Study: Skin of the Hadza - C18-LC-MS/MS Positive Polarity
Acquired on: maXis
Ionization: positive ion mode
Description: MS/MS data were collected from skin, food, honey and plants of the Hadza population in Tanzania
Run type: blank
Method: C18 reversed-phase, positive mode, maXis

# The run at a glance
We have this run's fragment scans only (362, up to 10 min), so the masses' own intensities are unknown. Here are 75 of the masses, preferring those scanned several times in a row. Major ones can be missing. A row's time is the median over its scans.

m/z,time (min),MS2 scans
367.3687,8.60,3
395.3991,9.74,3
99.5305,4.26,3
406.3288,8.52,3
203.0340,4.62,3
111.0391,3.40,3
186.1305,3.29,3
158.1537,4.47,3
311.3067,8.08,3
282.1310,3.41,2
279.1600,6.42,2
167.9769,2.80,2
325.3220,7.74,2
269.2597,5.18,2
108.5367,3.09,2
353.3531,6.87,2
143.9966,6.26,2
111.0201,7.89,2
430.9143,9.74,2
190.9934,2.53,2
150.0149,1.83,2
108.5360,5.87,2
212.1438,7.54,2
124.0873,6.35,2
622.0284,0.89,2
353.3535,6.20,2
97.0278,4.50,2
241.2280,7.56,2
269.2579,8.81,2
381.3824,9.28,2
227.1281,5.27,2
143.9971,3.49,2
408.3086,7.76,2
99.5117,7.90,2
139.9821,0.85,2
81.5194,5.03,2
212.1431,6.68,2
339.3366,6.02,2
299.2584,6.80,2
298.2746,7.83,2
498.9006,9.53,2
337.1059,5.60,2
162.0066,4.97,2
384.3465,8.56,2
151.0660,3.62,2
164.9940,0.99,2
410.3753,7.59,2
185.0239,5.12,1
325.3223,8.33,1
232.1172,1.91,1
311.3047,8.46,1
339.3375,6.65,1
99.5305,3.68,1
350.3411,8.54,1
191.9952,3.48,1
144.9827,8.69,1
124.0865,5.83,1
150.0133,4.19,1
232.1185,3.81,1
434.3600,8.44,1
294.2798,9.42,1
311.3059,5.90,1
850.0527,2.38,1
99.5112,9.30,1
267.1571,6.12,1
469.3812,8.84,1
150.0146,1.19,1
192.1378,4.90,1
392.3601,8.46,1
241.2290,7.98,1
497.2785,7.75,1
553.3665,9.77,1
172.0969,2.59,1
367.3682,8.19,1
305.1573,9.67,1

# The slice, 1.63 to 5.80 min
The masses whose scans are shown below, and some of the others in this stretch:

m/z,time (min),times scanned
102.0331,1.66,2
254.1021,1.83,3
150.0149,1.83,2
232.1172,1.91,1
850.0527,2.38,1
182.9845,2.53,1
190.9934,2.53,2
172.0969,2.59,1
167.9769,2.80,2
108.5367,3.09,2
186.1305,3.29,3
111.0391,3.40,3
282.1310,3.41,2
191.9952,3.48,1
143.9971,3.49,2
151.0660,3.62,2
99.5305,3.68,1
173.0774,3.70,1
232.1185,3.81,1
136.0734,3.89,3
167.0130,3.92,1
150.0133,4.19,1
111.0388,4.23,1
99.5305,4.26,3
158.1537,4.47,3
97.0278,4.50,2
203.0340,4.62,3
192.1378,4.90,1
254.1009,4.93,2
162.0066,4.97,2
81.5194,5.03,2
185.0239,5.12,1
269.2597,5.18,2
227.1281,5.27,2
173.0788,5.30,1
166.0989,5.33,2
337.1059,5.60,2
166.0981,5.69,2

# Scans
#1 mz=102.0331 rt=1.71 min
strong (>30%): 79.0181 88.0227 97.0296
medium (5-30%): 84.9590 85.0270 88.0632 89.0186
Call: Unknown.

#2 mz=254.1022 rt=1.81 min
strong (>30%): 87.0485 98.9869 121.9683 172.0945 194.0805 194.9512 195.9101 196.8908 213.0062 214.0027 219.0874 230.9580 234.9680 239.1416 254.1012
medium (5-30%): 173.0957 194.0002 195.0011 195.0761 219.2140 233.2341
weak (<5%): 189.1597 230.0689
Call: Ion formula probably C10H17NNaO5+. This ion alone may not settle the call. Some main peaks are unassigned, so the spectrum may be mixed.

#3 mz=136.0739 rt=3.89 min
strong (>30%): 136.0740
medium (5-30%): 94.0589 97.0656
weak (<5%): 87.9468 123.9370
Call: Ion formula probably C6H11NNaO+. This ion alone may not settle the call.
Peak formulas, by exact mass:
  97.0656 C6H9O+ (H2NNa lost)
  136.0740 C6H11NNaO+ precursor

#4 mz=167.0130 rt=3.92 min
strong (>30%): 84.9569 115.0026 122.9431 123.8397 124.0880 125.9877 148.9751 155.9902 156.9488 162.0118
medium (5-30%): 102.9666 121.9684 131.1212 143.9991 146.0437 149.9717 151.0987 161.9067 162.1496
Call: Unknown.

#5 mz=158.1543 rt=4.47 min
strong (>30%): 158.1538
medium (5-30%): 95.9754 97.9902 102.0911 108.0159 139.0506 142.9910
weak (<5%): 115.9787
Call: Ion C9H20NO+, likely [M+H]+ of C9H19NO; structure open.

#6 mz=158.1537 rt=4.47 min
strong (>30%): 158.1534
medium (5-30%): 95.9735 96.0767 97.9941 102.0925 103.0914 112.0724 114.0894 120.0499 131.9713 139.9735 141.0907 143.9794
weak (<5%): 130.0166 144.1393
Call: Ion formula probably C9H20NO+. This scan alone may not settle the call.

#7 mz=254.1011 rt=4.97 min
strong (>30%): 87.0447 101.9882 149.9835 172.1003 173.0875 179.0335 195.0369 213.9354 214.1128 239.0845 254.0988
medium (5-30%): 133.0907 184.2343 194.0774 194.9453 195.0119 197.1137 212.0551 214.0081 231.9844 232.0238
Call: Neutral losses: C3H6 to 212.0551. Low-mass fragments fit 87.0447 C4H7O2+.

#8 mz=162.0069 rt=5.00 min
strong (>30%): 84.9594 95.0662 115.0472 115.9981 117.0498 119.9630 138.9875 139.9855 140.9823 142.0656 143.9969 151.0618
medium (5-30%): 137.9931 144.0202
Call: Neutral losses: H2O to 143.9969.

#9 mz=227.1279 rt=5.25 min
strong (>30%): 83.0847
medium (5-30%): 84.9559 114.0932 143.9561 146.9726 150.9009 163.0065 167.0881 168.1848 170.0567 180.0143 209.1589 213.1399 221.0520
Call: Ion formula probably C12H19O4+. This ion alone may not settle the call.

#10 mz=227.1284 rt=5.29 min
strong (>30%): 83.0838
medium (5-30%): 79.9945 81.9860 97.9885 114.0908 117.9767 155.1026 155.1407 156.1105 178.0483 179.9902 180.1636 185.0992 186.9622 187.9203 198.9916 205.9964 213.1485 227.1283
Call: Ion formula probably C12H19O4+. This ion alone may not settle the call. Some main peaks are unassigned, so the spectrum may be mixed.

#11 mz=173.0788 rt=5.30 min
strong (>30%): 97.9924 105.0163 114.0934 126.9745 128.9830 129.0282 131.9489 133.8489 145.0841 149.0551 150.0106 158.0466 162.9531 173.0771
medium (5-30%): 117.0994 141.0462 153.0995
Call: Neutral losses: CO to 145.0841, C5H8 to 105.0163.

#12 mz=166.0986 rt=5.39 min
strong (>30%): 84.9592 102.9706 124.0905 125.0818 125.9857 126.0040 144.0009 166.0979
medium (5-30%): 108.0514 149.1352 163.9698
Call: Ion formula probably C8H12N3O+. This scan alone may not settle the call. Some main peaks are unassigned, so the spectrum may be mixed.

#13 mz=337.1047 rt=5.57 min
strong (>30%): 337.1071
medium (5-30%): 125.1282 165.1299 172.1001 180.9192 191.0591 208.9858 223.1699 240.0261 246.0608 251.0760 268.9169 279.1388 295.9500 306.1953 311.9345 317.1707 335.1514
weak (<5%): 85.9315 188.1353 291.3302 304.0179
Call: Ion formula probably C18H18NaO5+. This ion alone may not settle the call. Some main peaks are unassigned, so the spectrum may be mixed.

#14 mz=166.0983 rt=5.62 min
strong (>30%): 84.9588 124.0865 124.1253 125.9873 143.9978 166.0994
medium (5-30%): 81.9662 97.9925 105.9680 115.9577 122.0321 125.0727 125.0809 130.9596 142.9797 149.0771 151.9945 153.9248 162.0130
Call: Ion formula probably C8H12N3O+. This scan alone may not settle the call. Some main peaks are unassigned, so the spectrum may be mixed.

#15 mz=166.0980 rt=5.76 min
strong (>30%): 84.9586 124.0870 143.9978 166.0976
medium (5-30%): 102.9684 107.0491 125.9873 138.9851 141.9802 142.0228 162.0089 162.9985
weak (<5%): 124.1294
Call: Ion formula probably C8H12N3O+. This scan alone may not settle the call.

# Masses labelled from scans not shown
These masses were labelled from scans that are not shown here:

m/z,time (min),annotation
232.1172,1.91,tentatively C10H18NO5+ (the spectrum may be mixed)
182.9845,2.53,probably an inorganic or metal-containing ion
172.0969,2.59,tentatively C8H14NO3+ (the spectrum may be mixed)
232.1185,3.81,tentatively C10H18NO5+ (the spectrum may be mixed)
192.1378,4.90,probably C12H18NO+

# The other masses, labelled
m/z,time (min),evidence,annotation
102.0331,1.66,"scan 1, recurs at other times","not assigned (perhaps background, or a peak's tail)"
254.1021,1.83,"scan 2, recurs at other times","tentatively C10H17NNaO5+ (the spectrum may be mixed) (perhaps background, or a peak's tail)"
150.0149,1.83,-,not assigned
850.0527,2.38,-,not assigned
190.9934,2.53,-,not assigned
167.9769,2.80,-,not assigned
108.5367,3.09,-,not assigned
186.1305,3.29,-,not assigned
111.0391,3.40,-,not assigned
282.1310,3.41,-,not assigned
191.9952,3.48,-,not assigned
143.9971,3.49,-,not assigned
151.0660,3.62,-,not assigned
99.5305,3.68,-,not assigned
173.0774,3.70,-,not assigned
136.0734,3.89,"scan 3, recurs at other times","tentatively C6H11NNaO+ (perhaps background, or a peak's tail)"
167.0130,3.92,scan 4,not assigned
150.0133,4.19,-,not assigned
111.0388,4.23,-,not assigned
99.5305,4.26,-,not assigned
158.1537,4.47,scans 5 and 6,probably C9H19NO [M+H]+
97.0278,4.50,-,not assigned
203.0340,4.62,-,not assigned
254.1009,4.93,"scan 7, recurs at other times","not assigned (perhaps background, or a peak's tail)"
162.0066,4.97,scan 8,not assigned
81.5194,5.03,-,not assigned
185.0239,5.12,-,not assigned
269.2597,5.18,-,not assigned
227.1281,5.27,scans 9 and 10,tentatively C12H19O4+
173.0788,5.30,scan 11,not assigned
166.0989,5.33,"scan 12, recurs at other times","tentatively C8H12N3O+ (the spectrum may be mixed) (perhaps background, or a peak's tail)"
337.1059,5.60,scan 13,tentatively C18H18NaO5+ (the spectrum may be mixed)
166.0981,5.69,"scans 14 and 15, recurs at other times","tentatively C8H12N3O+ (the spectrum may be mixed) (perhaps background, or a peak's tail)"